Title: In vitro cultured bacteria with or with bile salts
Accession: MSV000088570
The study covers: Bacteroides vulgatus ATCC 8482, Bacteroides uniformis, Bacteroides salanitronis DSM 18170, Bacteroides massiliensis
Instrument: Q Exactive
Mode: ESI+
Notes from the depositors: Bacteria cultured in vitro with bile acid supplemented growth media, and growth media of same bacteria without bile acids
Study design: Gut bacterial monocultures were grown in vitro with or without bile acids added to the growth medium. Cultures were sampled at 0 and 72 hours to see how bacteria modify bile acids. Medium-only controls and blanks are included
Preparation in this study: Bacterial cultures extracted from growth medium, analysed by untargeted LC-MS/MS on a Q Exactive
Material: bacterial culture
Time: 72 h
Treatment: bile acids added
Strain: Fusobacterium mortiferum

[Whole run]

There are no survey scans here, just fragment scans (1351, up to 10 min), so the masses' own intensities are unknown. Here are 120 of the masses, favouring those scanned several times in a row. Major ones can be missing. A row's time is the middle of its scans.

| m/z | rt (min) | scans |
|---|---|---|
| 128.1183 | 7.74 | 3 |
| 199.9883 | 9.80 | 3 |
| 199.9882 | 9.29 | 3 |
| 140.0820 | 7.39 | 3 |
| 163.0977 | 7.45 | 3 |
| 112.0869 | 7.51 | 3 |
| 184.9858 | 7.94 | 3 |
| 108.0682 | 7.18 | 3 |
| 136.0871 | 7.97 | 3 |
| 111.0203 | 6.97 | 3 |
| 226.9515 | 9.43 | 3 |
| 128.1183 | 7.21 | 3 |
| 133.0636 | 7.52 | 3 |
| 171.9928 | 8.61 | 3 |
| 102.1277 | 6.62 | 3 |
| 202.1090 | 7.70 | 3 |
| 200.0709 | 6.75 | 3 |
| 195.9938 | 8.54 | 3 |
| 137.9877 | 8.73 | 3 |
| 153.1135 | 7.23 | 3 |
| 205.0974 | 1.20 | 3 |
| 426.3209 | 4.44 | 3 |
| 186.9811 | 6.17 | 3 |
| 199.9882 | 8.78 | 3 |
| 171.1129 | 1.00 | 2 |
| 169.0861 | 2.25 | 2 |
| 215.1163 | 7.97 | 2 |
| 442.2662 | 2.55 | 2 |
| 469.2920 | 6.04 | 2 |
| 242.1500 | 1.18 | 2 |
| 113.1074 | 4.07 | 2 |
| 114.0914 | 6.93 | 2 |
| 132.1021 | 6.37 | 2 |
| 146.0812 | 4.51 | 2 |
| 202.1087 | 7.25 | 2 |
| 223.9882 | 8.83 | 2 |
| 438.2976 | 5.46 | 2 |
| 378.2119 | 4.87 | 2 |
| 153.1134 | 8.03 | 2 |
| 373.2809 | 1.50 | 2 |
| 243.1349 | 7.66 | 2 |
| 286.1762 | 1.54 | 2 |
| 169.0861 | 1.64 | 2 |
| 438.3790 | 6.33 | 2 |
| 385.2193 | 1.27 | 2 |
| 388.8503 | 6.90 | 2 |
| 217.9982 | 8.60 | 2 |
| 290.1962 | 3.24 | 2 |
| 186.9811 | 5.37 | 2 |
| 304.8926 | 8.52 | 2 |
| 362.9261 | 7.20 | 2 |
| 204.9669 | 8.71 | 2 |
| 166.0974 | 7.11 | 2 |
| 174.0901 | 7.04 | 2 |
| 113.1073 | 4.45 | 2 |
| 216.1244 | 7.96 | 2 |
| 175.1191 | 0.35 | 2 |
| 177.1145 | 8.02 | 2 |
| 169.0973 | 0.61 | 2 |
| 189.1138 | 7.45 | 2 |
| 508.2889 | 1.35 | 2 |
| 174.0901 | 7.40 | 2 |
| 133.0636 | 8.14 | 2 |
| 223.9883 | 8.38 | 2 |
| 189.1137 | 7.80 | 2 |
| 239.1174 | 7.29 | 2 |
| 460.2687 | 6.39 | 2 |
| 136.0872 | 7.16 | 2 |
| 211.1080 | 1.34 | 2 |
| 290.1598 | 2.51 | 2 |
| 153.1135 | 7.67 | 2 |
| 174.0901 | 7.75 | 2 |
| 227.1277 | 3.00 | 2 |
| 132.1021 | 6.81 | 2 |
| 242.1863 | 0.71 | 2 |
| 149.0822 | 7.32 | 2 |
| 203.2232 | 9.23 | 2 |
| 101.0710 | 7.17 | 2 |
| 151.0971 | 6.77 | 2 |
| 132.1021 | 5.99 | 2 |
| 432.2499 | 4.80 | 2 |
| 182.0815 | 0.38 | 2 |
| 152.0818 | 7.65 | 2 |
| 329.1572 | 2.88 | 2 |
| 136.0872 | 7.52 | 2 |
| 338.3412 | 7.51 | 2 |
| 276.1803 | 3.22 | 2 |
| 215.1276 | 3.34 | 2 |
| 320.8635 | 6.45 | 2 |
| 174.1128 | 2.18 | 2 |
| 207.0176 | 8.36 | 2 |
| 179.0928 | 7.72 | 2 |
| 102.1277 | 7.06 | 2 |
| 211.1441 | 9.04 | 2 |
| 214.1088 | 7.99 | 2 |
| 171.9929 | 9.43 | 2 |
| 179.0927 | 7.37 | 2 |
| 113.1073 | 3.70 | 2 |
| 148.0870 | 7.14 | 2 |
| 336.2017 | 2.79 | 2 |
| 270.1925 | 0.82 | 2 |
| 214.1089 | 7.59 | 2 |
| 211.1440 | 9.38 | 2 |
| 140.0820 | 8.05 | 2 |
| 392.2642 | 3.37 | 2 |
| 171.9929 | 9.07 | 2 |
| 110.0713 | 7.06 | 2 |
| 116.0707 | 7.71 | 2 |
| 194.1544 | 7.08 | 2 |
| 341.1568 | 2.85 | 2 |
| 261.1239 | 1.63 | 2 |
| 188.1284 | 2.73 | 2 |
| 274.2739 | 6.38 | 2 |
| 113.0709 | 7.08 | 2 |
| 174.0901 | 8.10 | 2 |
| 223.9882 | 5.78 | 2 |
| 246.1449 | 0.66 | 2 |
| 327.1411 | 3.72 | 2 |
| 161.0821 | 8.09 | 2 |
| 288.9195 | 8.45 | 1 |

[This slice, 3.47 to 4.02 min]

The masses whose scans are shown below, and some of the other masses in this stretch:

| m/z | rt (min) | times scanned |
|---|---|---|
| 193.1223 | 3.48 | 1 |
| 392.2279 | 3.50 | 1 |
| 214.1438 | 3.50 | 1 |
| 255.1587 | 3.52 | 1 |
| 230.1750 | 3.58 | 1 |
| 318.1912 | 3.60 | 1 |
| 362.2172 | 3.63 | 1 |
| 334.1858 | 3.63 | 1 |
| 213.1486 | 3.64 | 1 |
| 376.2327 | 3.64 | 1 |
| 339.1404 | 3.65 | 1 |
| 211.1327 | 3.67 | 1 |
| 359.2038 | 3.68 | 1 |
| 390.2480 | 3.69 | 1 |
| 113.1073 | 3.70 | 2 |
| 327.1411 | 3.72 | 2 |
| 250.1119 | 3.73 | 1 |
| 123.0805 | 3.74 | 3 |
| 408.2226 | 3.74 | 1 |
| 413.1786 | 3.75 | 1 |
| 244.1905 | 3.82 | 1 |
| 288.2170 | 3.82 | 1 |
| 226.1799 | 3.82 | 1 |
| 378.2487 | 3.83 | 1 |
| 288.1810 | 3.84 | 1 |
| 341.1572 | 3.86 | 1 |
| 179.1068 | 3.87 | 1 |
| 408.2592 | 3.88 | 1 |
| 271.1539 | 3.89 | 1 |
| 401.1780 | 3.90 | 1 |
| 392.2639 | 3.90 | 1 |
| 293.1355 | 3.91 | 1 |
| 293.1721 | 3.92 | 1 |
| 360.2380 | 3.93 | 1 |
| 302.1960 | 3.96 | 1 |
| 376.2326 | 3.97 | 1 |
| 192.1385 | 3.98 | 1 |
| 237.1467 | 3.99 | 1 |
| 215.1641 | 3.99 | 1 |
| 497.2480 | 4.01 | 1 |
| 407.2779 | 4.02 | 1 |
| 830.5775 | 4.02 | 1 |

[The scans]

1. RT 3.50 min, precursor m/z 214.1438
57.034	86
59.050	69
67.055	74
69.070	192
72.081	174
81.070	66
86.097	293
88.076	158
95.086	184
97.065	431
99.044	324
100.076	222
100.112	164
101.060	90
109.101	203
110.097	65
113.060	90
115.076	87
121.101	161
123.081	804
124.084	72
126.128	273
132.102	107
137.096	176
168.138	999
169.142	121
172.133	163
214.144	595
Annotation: C11H20NO3+; most likely C11H19NO3 as [M+H]+. No structure assigned. Likely class: Carboxylic acids and derivatives.

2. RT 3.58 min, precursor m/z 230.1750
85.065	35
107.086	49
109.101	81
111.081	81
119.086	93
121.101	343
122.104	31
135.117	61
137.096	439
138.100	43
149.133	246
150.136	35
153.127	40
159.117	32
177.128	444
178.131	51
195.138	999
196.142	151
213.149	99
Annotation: C12H24NO3+; most likely C12H20O3 as [M+NH4]+. No structure assigned. Likely class: Lactones.

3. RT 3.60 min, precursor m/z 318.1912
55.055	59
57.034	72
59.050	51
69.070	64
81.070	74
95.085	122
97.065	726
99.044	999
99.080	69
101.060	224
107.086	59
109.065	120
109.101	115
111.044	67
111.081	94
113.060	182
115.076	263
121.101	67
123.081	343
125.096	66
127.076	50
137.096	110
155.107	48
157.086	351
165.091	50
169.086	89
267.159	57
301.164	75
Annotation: Ion formula C15H28NO6+; adduct and structure open.

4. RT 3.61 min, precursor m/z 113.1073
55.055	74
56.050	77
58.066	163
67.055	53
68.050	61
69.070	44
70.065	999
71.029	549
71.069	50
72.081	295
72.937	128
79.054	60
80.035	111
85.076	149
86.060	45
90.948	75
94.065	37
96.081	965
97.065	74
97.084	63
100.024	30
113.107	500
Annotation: C6H13N2+; most likely C6H12N2 as [M+H]+. No structure assigned.

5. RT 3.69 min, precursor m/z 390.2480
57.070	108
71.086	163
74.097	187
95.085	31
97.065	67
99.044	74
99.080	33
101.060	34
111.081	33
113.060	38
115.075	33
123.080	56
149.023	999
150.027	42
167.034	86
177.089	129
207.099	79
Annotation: Small ions: 99.044 C5H7O2+, 97.065 C6H9O+, 74.097 C4H12N+, 71.086 C5H11+, 57.070 C4H9+.

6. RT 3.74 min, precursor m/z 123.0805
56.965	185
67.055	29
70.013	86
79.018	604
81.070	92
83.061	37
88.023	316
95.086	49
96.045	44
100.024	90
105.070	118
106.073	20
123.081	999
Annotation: C8H11O+; most likely C8H10O as [M+H]+. No structure assigned.

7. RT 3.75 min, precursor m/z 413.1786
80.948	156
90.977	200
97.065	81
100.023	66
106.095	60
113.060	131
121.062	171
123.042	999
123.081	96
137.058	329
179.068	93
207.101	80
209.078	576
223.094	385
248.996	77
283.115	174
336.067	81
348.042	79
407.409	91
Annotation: Ion formula probably C18H30NaO9+.

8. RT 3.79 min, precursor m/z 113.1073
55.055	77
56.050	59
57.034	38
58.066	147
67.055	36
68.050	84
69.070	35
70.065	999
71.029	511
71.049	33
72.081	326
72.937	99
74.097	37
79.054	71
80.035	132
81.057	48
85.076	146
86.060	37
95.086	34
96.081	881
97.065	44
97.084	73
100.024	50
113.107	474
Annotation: Ion formula C6H13N2+; adduct and structure open.

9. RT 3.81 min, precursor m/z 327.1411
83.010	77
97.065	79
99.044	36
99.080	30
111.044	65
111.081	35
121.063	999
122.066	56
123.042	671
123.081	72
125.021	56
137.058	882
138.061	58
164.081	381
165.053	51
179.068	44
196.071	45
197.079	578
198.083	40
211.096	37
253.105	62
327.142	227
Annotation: C14H24NaO7+; most likely C14H24O7 as [M+Na]+. No structure assigned.

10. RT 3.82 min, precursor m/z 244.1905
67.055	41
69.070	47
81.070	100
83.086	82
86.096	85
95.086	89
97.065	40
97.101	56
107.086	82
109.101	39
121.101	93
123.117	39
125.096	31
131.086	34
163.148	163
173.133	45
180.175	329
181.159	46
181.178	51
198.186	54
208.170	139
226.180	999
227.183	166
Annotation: C13H26NO3+; most likely C13H25NO3 as [M+H]+. No structure assigned. Likely class: Fatty Acyls.
Structure candidates for C13H25NO3 [M+H]+, most likely first:
- 13-amino-13-oxotridecanoic acid, NC(=O)CCCCCCCCCCCC(=O)O (in silico): 21%
- other: 79%

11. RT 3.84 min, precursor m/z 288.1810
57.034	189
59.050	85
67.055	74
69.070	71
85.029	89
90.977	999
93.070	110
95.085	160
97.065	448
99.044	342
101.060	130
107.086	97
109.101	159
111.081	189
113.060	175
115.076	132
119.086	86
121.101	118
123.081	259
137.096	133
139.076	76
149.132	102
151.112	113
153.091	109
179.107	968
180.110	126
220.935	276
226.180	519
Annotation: Assigned ions: 226.180 C13H24NO2+, 179.107 C11H15O2+, 99.044 C5H7O2+, 97.065 C6H9O+. Ion formula probably C14H26NO5+.

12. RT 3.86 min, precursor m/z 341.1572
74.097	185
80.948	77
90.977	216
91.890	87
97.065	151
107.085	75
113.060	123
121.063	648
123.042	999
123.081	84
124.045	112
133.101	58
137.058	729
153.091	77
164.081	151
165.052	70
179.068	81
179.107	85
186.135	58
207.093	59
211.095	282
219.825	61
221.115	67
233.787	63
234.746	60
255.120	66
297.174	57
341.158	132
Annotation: Assigned ions: 211.095 C9H16NaO4+, 137.058 C6H10NaO2+, 123.042 C5H8NaO2+, 121.063 C6H10NaO+, 113.060 C6H9O2+, 97.065 C6H9O+. Ion formula probably C15H26NaO7+.

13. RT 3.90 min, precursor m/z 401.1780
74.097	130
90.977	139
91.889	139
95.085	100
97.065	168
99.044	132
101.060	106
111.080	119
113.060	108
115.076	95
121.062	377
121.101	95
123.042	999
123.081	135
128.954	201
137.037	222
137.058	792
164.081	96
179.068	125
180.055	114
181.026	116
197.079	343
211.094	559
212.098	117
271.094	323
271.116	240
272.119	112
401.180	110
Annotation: Assigned ions: 137.058 C6H10NaO2+, 123.042 C5H8NaO2+. Ion formula probably C17H30NaO9+.

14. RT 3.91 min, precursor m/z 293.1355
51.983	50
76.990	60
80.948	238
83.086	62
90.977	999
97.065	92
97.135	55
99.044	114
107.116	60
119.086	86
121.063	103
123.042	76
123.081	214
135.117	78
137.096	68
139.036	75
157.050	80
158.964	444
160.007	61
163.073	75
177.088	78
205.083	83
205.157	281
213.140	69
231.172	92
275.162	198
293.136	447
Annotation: Ion formula probably C14H22NaO5+. Another ion of the same compound would help confirm this.

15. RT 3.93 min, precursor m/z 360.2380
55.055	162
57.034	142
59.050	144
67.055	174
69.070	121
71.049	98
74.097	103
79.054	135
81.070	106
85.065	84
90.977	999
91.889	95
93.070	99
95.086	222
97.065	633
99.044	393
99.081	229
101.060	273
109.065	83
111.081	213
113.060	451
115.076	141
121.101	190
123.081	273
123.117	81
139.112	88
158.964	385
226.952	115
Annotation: C18H34NO6+; most likely C18H30O6 as [M+NH4]+. No structure assigned.

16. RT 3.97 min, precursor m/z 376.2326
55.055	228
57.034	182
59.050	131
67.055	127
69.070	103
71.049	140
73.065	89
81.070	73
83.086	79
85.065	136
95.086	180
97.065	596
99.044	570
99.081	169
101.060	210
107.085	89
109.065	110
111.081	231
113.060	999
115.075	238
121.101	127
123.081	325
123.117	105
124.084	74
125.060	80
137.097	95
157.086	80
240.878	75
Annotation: C18H34NO7+; most likely C18H30O7 as [M+NH4]+. No structure assigned.

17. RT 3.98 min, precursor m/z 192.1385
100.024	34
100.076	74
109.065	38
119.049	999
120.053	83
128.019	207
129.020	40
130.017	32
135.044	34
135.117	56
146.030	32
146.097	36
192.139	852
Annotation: Ion formula C12H18NO+; adduct and structure open. Likely class: Benzene and substituted derivatives.

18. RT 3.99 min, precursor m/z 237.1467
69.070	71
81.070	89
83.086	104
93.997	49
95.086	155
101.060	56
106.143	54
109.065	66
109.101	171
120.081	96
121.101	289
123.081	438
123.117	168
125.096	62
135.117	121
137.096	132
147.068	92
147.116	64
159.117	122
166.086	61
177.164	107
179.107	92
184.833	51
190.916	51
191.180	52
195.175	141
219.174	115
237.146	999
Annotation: Small ions: 123.117 C9H15+, 123.081 C8H11O+, 121.101 C9H13+, 109.101 C8H13+, 95.086 C7H11+.

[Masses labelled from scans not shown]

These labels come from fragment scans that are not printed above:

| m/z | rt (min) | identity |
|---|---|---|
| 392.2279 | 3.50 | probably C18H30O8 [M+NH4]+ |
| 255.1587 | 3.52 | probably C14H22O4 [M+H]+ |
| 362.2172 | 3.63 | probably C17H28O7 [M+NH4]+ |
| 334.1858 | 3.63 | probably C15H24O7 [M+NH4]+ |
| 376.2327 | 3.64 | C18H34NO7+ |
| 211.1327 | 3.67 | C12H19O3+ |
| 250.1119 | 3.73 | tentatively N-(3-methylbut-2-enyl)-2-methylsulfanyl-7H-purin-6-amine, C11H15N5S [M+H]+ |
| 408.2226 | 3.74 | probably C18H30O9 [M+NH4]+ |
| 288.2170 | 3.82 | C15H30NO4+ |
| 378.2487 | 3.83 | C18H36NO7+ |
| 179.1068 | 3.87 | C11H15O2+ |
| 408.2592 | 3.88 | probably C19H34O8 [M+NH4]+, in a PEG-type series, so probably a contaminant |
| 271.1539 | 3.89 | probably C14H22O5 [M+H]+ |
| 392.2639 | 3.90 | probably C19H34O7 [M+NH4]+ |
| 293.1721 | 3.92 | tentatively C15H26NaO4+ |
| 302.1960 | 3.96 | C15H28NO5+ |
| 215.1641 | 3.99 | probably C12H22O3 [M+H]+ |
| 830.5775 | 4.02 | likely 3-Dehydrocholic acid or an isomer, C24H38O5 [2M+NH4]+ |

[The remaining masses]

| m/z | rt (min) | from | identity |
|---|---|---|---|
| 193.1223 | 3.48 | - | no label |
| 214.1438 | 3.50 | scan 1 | probably C11H19NO3 [M+H]+ |
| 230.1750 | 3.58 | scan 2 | probably C12H20O3 [M+NH4]+ |
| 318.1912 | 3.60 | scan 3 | C15H28NO6+ |
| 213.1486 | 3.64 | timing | probably [M+H]+ of the molecule that gives 230.1750 (C12H20O3) |
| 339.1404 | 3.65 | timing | probably [M+Na]+ of the molecule that gives 334.1858 (C15H24O7) |
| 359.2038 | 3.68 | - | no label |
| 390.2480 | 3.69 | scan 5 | no label |
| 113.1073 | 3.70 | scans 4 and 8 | probably C6H12N2 [M+H]+ |
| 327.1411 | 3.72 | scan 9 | probably C14H24O7 [M+Na]+ |
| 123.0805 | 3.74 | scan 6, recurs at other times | probably C8H10O [M+H]+ (perhaps background, or a peak's tail) |
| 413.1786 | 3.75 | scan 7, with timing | probably [M+Na]+ of the molecule that gives 408.2226 (C18H30O9) |
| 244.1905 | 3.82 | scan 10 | probably C13H25NO3 [M+H]+ |
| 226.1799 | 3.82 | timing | probably [M+H-H2O]+ of the molecule that gives 244.1905 (C13H25NO3) |
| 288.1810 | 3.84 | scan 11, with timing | probably [M+NH4]+ of the molecule that gives 271.1539 (C14H22O5) |
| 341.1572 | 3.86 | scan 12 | tentatively C15H26NaO7+ |
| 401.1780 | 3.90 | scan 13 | tentatively C17H30NaO9+ |
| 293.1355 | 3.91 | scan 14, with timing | probably [M+Na]+ of the molecule that gives 271.1539 (C14H22O5) |
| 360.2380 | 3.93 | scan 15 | probably C18H30O6 [M+NH4]+ |
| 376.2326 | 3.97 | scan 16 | probably C18H30O7 [M+NH4]+ |
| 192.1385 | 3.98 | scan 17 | C12H18NO+ |
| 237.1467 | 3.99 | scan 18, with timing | probably [M+Na]+ of the molecule that gives 215.1641 (C12H22O3) |
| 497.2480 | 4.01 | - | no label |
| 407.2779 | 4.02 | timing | probably [M+H]+ of the molecule that gives 830.5775 (likely 3-Dehydrocholic acid or an isomer) |

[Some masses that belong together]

- At 3.58 min, 2 masses probably come from one molecule, C12H20O3: 230.1750 [M+NH4]+ and 213.1486 [M+H]+.
- At 3.63 min, 2 masses probably come from one molecule, C15H24O7: 334.1858 [M+NH4]+ and 339.1404 [M+Na]+.
- At 3.74 min, 2 masses probably come from one molecule, C18H30O9: 408.2226 [M+NH4]+ and 413.1786 [M+Na]+.
- At 3.82 min, 2 masses probably come from one molecule, C13H25NO3: 244.1905 [M+H]+ and 226.1799 [M+H-H2O]+.
- At 3.89 min, 3 masses probably come from one molecule, C14H22O5: 271.1539 [M+H]+, 293.1355 [M+Na]+ and 288.1810 [M+NH4]+.
- At 3.99 min, 2 masses probably come from one molecule, C12H22O3: 215.1641 [M+H]+ and 237.1467 [M+Na]+.
- At 4.02 min, 2 masses probably come from one molecule, likely 3-Dehydrocholic acid or an isomer (C24H38O5): 830.5775 [2M+NH4]+ and 407.2779 [M+H]+.